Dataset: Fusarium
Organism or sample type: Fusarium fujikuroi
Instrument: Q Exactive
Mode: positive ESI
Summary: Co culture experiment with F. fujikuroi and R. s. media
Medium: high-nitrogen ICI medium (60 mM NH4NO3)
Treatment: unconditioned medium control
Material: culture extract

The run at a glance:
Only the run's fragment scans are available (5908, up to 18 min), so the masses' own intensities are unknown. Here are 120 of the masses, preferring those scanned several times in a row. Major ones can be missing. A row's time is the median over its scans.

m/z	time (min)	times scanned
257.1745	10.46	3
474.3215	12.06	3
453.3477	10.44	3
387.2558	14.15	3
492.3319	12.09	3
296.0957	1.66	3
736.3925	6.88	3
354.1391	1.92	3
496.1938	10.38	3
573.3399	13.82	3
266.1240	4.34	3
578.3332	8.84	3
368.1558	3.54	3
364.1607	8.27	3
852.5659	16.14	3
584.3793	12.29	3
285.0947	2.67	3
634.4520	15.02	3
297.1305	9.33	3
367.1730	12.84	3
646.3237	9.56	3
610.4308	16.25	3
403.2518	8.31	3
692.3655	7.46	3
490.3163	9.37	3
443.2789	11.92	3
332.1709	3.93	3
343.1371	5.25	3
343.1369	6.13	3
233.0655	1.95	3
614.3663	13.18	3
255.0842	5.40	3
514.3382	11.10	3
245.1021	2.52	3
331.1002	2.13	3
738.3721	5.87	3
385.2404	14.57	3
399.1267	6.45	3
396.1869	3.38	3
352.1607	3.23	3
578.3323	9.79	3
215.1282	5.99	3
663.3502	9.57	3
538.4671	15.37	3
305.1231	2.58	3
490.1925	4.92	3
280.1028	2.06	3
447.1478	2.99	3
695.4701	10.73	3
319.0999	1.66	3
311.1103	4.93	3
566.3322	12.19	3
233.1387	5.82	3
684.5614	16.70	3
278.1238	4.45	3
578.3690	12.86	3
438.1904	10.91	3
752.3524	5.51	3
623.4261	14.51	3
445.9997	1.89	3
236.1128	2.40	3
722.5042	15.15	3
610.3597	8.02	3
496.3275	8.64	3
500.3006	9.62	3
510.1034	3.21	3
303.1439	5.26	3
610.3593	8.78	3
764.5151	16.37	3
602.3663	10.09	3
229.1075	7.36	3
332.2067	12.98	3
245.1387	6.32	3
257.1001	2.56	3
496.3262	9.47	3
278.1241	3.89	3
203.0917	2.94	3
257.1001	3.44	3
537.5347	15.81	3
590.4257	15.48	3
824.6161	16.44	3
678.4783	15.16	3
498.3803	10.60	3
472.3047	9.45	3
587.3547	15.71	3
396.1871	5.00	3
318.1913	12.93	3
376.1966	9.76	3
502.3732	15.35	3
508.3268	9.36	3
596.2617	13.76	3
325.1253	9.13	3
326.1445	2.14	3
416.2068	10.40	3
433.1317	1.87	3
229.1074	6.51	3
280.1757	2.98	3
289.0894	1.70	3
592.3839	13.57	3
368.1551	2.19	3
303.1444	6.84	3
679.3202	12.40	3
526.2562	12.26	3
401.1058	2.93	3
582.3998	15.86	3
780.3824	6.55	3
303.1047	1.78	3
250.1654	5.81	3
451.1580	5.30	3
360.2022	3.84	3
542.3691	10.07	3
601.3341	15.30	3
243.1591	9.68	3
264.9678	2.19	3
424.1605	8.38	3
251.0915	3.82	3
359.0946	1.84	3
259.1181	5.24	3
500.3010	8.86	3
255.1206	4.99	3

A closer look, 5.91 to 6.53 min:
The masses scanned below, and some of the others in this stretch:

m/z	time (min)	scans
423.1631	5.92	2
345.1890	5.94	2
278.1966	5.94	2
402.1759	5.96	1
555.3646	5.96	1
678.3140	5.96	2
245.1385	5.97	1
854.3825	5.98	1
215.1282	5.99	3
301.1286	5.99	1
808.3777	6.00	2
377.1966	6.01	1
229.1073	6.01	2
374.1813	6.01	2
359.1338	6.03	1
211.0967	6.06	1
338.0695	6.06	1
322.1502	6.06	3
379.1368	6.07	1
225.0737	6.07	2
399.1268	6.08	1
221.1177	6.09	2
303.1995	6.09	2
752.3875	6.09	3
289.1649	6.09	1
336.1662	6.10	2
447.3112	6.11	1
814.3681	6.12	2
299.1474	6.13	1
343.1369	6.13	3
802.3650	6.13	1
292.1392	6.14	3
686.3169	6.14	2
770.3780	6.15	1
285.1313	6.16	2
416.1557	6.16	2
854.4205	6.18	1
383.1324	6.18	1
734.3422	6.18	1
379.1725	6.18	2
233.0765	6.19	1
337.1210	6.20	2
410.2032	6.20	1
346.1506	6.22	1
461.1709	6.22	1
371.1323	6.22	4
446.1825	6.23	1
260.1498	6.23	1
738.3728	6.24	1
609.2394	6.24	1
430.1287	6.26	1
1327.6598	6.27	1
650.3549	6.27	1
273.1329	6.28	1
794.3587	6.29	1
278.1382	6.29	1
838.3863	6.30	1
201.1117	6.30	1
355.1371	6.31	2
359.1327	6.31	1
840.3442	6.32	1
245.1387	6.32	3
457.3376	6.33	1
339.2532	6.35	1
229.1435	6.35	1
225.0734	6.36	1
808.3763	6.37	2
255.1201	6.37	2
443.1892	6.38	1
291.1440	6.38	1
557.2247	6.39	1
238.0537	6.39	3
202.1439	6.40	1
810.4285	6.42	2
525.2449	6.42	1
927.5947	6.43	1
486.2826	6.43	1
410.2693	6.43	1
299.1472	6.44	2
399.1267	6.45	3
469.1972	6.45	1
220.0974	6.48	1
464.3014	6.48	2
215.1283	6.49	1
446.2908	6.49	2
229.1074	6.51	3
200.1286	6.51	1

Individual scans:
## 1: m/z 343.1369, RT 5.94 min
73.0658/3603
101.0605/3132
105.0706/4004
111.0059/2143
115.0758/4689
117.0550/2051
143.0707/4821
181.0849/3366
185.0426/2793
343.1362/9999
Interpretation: Losses from the precursor: C6H10O5 to 181.0849. Small ions: 117.0550 C5H9O3+, 105.0706 C8H9+, 101.0605 C5H9O2+, 73.0658 C4H9O+. No formula scored well. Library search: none.

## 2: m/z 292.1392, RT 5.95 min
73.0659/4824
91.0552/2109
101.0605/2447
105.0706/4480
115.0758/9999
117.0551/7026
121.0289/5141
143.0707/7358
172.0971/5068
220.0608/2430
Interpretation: Candidate ion formulas, none certain: C12H22NO7+ 0.82. Under C12H22NO7+: fragment formulas: 172.0971 C8H14NO3+, 121.0289 C7H5O2+, 117.0551 C5H9O3+, 115.0758 C6H11O2+, 105.0706 C8H9+, 101.0605 C5H9O2+, 91.0552 C7H7+, 73.0659 C4H9O+. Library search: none.

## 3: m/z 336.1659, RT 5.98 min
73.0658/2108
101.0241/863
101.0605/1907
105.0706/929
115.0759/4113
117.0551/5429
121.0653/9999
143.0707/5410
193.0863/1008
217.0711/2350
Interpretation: Best ion formula, uncertain: C14H26NO8+. This spectrum alone may not be enough to confirm it. Estimated probability 0.54.
Assigned peaks: 73.0658 C4H9O+; 101.0241 C4H5O3+; 101.0605 C5H9O2+; 105.0706 C8H9+; 115.0759 C6H11O2+; 117.0551 C5H9O3+; 121.0653 C8H9O+; 193.0863 C11H13O3+; 217.0711 C9H13O6+

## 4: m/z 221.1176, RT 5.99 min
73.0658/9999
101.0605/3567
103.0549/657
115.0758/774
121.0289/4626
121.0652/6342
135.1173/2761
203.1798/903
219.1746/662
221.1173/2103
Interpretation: Losses from the precursor: C3H2O3 to 135.1173. Candidate ion formulas, none certain: C13H17O3+ 0.65. Under C13H17O3+: assigned ions: 135.1173 C10H15+, 121.0652 C8H9O+, 121.0289 C7H5O2+, 115.0758 C6H11O2+, 103.0549 C8H7+, 101.0605 C5H9O2+, 73.0658 C4H9O+. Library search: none.

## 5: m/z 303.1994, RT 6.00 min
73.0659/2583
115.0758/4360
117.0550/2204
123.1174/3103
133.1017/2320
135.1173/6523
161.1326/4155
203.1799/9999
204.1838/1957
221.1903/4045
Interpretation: Candidate ion formulas, none certain: C16H31O3S+ 0.80. Under C16H31O3S+: peaks explained: 221.1903 C15H25O+, 203.1799 C15H23+, 161.1326 C12H17+, 135.1173 C10H15+, 133.1017 C10H13+, 123.1174 C9H15+, 117.0550 C5H9O3+, 115.0758 C6H11O2+, 73.0659 C4H9O+. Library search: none.

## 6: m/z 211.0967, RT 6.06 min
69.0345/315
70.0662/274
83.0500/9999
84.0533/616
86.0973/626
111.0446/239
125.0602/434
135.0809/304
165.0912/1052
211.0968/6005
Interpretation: Ion formula C11H15O4+; adduct and structure open. Estimated probability 0.99.
Assigned peaks: 83.0500 C5H7O+; 125.0602 C7H9O2+ (C4H6O2 lost); 165.0912 C10H13O2+ (CH2O2 lost); 211.0968 C11H15O4+ (precursor)

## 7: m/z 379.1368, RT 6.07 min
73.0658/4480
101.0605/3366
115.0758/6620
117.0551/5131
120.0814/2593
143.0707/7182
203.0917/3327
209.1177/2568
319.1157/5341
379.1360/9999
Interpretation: Losses from the precursor: C2H4O2 to 319.1157. Small ions: 120.0814 C8H10N+, 117.0551 C5H9O3+, 101.0605 C5H9O2+, 73.0658 C4H9O+. Commonly read as 120.0814 (phenylalanine immonium), though other structures fit. Candidate ion formulas, none certain: C17H24NaO8+ 0.09. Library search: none.

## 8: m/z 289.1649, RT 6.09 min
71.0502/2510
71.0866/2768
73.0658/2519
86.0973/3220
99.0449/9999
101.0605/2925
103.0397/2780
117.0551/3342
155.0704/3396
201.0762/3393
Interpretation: Small ions: 117.0551 C5H9O3+, 103.0397 C4H7O3+, 101.0605 C5H9O2+, 99.0449 C5H7O2+, 86.0973 C5H12N+, 73.0658 C4H9O+, 71.0866 C5H11+, 71.0502 C4H7O+. Commonly read as 86.0973 (leucine or isoleucine immonium), though other structures fit. No formula scored well. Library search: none.

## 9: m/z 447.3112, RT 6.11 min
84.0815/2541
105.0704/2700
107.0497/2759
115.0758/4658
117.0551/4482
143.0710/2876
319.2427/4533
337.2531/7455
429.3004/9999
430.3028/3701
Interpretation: Formula only (level 4): ion C27H43O5+; adduct uncertain.
Assigned peaks: 105.0704 C8H9+; 107.0497 C7H7O+; 115.0758 C6H11O2+; 117.0551 C5H9O3+; 319.2427 C24H31+; 337.2531 C24H33O+; 429.3004 C27H41O4+ (H2O lost)

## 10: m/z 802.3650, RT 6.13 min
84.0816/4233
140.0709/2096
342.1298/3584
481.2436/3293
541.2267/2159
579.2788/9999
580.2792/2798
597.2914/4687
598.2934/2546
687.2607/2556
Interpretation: Small ions: 84.0816 C5H10N+. Commonly read as 84.0816 (lysine or pipecolate immonium), though other structures fit. No formula scored well. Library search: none.

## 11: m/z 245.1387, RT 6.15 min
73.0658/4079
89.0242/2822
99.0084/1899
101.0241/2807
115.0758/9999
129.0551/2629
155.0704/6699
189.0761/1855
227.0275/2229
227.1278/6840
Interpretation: Level 4: C12H21O5+.
Assigned peaks: 73.0658 C4H9O+; 89.0242 C3H5O3+; 99.0084 C4H3O3+; 101.0241 C4H5O3+; 115.0758 C6H11O2+; 129.0551 C6H9O3+; 155.0704 C8H11O3+ (C4H10O2 lost); 189.0761 C8H13O5+ (C4H8 lost); 227.1278 C12H19O4+ (H2O lost)

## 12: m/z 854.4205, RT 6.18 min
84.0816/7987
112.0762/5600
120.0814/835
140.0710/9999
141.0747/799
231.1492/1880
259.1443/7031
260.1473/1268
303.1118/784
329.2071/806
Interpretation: Small ions: 120.0814 C8H10N+, 112.0762 C6H10NO+, 84.0816 C5H10N+. Commonly read as 84.0816 (lysine or pipecolate immonium), though other structures fit. No formula scored well. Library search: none.

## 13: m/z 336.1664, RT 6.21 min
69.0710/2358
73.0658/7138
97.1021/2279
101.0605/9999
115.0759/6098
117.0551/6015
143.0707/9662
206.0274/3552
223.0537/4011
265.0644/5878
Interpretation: Best ion formula, uncertain: C14H26NO8+. This spectrum alone may not be enough to confirm it. Estimated probability 0.52.
Assigned peaks: 69.0710 C5H9+; 73.0658 C4H9O+; 97.1021 C7H13+; 101.0605 C5H9O2+; 115.0759 C6H11O2+; 117.0551 C5H9O3+

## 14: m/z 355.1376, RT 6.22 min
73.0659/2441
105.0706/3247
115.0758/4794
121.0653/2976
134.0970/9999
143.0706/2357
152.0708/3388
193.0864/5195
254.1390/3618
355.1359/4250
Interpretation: Losses from the precursor: C6H10O5 to 193.0864. Small ions: 134.0970 C9H12N+, 121.0653 C8H9O+, 105.0706 C8H9+, 73.0659 C4H9O+. No formula scored well. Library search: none.

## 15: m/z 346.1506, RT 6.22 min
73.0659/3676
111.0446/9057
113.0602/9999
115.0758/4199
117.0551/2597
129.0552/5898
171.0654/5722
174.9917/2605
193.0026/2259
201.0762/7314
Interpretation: Small ions: 129.0552 C6H9O3+, 117.0551 C5H9O3+, 115.0758 C6H11O2+, 113.0602 C6H9O2+, 111.0446 C6H7O2+, 73.0659 C4H9O+. No formula scored well. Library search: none.

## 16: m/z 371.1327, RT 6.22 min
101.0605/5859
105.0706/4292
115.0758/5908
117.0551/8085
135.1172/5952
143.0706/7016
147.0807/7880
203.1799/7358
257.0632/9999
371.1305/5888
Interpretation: Small ions: 135.1172 C10H15+, 117.0551 C5H9O3+, 105.0706 C8H9+, 101.0605 C5H9O2+. Candidate ion formulas, none certain: C15H24NaO9+ 0.13. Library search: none.

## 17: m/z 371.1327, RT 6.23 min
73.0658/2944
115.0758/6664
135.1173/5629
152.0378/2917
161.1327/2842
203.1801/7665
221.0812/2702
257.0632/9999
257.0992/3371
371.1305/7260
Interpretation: Small ions: 161.1327 C12H17+, 135.1173 C10H15+, 73.0658 C4H9O+. Candidate ion formulas, none certain: C15H24NaO9+ 0.12. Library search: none.

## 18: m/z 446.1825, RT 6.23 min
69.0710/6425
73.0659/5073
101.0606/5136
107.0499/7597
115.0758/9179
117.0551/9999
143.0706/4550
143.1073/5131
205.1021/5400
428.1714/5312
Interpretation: Best ion formula, uncertain: C23H28NO8+. A better scan would help confirm this. Estimated probability 0.77.
Assigned peaks: 69.0710 C5H9+; 73.0659 C4H9O+; 101.0606 C5H9O2+; 107.0499 C7H7O+; 115.0758 C6H11O2+; 117.0551 C5H9O3+; 143.1073 C8H15O2+; 205.1021 C16H13+; 428.1714 C23H26NO7+ (H2O lost)

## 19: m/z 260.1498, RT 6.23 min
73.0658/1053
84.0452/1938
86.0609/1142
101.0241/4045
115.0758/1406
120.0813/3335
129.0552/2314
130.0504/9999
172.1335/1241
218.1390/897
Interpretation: C12H22NO5+; most likely C12H21NO5 as [M+H]+. No structure assigned. Estimated probability 0.96. Class: Carboxylic acids and derivatives.
Assigned peaks: 73.0658 C4H9O+; 84.0452 C4H6NO+; 86.0609 C4H8NO+; 101.0241 C4H5O3+; 115.0758 C6H11O2+; 120.0813 C8H10N+; 129.0552 C6H9O3+; 130.0504 C5H8NO3+; 172.1335 C9H18NO2+ (C3H4O3 lost); 218.1390 C10H20NO4+ (C2H2O lost)

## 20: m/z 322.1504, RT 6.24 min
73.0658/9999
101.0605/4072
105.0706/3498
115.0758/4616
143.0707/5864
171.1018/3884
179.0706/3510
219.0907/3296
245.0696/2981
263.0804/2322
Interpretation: Best ion formula, uncertain: C13H24NO8+. A better scan would help confirm this. Estimated probability 0.60.
Assigned peaks: 73.0658 C4H9O+; 101.0605 C5H9O2+; 105.0706 C8H9+; 115.0758 C6H11O2+; 171.1018 C9H15O3+; 179.0706 C10H11O3+; 219.0907 C12H13NO3+•

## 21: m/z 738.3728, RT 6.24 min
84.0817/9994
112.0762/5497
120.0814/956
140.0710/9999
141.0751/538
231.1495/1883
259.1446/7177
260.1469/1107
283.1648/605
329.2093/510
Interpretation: Small ions: 120.0814 C8H10N+, 112.0762 C6H10NO+, 84.0817 C5H10N+. Commonly read as 84.0817 (lysine or pipecolate immonium), though other structures fit. No formula scored well. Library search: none.

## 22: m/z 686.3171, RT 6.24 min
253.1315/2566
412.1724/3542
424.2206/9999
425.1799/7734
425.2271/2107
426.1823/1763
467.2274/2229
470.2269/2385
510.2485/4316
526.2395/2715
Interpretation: Candidate ion formulas, none certain: C36H48NO12+ 0.33. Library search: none.

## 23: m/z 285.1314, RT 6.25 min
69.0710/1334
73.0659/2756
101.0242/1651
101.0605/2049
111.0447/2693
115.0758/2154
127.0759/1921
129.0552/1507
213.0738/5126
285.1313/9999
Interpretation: Small ions: 129.0552 C6H9O3+, 115.0758 C6H11O2+, 101.0605 C5H9O2+, 101.0242 C4H5O3+, 73.0659 C4H9O+, 69.0710 C5H9+. No formula scored well. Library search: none.

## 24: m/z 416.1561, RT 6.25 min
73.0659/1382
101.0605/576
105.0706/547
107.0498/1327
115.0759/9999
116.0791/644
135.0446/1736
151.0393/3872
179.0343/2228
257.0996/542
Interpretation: Small ions: 115.0759 C6H11O2+, 107.0498 C7H7O+, 105.0706 C8H9+, 101.0605 C5H9O2+, 73.0659 C4H9O+. No formula scored well. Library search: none.

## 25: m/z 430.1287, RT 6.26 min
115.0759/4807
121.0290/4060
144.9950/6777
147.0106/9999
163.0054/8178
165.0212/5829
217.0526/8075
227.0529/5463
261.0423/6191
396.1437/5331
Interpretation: Losses from the precursor: H2S to 396.1437. Small ions: 115.0759 C6H11O2+. No formula scored well. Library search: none.

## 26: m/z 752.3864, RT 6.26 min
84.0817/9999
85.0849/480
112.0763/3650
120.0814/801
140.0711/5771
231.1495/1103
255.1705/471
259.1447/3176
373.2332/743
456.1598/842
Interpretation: Small ions: 120.0814 C8H10N+, 112.0763 C6H10NO+, 84.0817 C5H10N+. Commonly read as 84.0817 (lysine or pipecolate immonium), though other structures fit. No formula scored well. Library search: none.

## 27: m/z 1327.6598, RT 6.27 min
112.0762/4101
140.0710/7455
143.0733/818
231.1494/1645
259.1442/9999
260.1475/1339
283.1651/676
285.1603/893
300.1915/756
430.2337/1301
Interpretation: Small ions: 112.0762 C6H10NO+. No formula scored well. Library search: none.

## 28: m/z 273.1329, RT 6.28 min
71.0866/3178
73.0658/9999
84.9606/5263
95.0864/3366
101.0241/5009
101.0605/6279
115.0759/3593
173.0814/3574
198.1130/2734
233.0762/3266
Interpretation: Ion formula C13H21O6+; adduct and structure open. Estimated probability 0.98.
Assigned peaks: 71.0866 C5H11+; 73.0658 C4H9O+; 95.0864 C7H11+; 101.0241 C4H5O3+; 101.0605 C5H9O2+; 115.0759 C6H11O2+; 173.0814 C8H13O4+

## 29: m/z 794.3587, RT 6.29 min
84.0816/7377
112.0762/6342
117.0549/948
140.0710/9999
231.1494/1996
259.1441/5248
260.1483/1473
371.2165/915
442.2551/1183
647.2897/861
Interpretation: Small ions: 117.0549 C5H9O3+, 112.0762 C6H10NO+, 84.0816 C5H10N+. Commonly read as 84.0816 (lysine or pipecolate immonium), though other structures fit. No formula scored well. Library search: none.

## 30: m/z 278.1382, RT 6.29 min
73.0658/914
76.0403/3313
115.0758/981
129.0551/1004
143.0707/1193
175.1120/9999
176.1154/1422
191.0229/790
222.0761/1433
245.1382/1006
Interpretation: [M+H]+ of C15H19NO4; a weak lead is N-[(2,2-dimethyl-3,4-dihydro-2H-chromen-6-yl)acetyl]glycine, CC1(C)CCc2cc(CC(=O)NCC(=O)O)ccc2O1 or something close to it. Estimated probability 0.51. Class: Carboxylic acids and derivatives.
Assigned peaks: 73.0658 C4H9O+; 76.0403 C2H6NO2+; 115.0758 C6H11O2+; 129.0551 C6H9O3+; 175.1120 C12H15O+; 222.0761 C11H12NO4+ (C4H8 lost)
Ranked candidates for C15H19NO4 [M+H]+: N-[(2,2-dimethyl-3,4-dihydro-2H-chromen-6-yl)acetyl]glycine, CC1(C)CCc2cc(CC(=O)NCC(=O)O)ccc2O1 (0.42); CC(C)=CCc1cc(CC(=O)NCC(=O)O)ccc1O (in silico) (0.06); not listed (0.52)

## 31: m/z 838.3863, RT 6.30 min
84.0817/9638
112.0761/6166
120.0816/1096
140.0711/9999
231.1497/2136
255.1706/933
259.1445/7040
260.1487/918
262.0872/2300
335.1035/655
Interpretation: Small ions: 120.0816 C8H10N+, 84.0817 C5H10N+. Commonly read as 84.0817 (lysine or pipecolate immonium), though other structures fit. No formula scored well. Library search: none.

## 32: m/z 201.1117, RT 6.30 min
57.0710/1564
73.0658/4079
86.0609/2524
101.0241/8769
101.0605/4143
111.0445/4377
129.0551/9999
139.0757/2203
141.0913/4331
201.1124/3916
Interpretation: Ion formula C10H17O4+; adduct and structure open. Estimated probability 0.94.
Assigned peaks: 57.0710 C4H9+; 73.0658 C4H9O+; 101.0241 C4H5O3+; 101.0605 C5H9O2+; 111.0445 C6H7O2+ (C4H10O2 lost); 129.0551 C6H9O3+ (C4H8O lost); 139.0757 C8H11O2+ (C2H6O2 lost); 141.0913 C8H13O2+ (C2H4O2 lost); 201.1124 C10H17O4+ (precursor)

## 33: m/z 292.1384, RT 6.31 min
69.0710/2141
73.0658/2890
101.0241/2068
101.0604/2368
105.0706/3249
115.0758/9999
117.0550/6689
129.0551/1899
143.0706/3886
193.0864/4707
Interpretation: Candidate ion formulas, none certain: C12H22NO7+ 0.89. Under C12H22NO7+: fragments: 193.0864 C11H13O3+, 129.0551 C6H9O3+, 117.0550 C5H9O3+, 115.0758 C6H11O2+, 105.0706 C8H9+, 101.0604 C5H9O2+, 101.0241 C4H5O3+, 73.0658 C4H9O+, 69.0710 C5H9+. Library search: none.

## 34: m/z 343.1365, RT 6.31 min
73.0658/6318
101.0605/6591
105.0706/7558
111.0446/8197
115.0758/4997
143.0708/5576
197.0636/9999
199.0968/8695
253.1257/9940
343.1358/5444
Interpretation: Small ions: 111.0446 C6H7O2+, 105.0706 C8H9+, 101.0605 C5H9O2+, 73.0658 C4H9O+. No formula scored well. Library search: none.

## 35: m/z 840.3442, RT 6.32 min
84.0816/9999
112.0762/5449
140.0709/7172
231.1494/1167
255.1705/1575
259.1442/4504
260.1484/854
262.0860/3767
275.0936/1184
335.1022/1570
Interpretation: Small ions: 112.0762 C6H10NO+, 84.0816 C5H10N+. Commonly read as 84.0816 (lysine or pipecolate immonium), though other structures fit. No formula scored well. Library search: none.

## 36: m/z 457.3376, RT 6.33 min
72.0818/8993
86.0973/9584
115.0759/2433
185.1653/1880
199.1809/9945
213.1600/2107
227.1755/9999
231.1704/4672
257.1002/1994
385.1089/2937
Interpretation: C23H45N4O5+; most likely C23H44N4O5 as [M+H]+. No structure assigned. Estimated probability 0.92.
Assigned peaks: 72.0818 C4H10N+; 86.0973 C5H12N+; 115.0759 C6H11O2+; 185.1653 C10H21N2O+; 199.1809 C11H23N2O+; 213.1600 C11H21N2O2+; 227.1755 C12H23N2O2+; 231.1704 C11H23N2O3+; 257.1002 C10H15N3O5+•

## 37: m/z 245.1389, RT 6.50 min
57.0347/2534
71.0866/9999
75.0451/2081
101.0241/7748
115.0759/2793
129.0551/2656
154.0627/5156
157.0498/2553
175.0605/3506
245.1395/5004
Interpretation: Small ions: 115.0759 C6H11O2+, 101.0241 C4H5O3+, 75.0451 C3H7O2+, 71.0866 C5H11+. No formula scored well. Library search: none.

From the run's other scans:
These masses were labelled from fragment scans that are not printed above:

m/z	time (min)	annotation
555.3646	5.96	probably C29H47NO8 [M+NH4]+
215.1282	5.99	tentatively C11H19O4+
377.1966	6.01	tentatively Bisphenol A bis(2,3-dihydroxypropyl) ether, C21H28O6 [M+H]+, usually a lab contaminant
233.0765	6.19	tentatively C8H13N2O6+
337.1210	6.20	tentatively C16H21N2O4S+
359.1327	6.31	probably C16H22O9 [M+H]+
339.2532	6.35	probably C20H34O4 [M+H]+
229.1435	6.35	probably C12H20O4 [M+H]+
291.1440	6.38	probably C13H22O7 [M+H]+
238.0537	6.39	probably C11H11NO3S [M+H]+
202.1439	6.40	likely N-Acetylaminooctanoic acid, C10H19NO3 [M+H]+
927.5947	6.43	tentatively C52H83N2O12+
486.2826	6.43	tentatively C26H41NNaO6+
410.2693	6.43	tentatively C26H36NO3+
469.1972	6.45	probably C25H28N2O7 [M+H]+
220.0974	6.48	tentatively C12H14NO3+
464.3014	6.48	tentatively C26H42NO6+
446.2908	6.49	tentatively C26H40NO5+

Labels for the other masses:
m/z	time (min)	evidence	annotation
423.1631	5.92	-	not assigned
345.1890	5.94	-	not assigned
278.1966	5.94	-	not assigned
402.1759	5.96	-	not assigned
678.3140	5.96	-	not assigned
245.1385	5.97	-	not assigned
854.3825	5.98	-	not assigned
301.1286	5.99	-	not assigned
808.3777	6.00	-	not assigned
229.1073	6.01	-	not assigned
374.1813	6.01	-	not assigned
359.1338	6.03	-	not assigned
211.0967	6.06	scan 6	C11H15O4+
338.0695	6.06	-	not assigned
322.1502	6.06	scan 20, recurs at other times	tentatively C13H24NO8+ (perhaps background, or a peak's tail)
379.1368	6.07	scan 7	not assigned
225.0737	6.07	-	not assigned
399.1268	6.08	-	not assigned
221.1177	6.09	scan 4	not assigned
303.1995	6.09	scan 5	not assigned
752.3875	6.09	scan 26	not assigned
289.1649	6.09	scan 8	not assigned
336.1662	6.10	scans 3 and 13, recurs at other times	tentatively C14H26NO8+ (perhaps background, or a peak's tail)
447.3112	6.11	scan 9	C27H43O5+
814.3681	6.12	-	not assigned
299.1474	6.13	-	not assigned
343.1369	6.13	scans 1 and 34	not assigned
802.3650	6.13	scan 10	not assigned
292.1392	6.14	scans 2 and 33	not assigned
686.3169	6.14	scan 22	not assigned
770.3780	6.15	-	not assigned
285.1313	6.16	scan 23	not assigned
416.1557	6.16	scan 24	not assigned
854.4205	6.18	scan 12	not assigned
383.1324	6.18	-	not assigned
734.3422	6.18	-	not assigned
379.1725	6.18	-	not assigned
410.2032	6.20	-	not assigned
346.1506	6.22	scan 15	not assigned
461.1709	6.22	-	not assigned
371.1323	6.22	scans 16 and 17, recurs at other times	not assigned (perhaps background, or a peak's tail)
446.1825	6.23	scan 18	tentatively C23H28NO8+
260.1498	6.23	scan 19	probably C12H21NO5 [M+H]+
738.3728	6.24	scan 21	not assigned
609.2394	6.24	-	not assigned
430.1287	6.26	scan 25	not assigned
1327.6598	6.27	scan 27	not assigned
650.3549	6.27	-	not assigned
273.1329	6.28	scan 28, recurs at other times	C13H21O6+ (perhaps background, or a peak's tail)
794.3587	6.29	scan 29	not assigned
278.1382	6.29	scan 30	tentatively N-[(2,2-dimethyl-3,4-dihydro-2H-chromen-6-yl)acetyl]glycine or an isomer, C15H19NO4 [M+H]+
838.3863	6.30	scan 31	not assigned
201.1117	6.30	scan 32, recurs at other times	C10H17O4+ (perhaps background, or a peak's tail)
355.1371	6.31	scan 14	not assigned
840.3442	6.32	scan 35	not assigned
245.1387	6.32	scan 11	C12H21O5+
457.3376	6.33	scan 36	probably C23H44N4O5 [M+H]+
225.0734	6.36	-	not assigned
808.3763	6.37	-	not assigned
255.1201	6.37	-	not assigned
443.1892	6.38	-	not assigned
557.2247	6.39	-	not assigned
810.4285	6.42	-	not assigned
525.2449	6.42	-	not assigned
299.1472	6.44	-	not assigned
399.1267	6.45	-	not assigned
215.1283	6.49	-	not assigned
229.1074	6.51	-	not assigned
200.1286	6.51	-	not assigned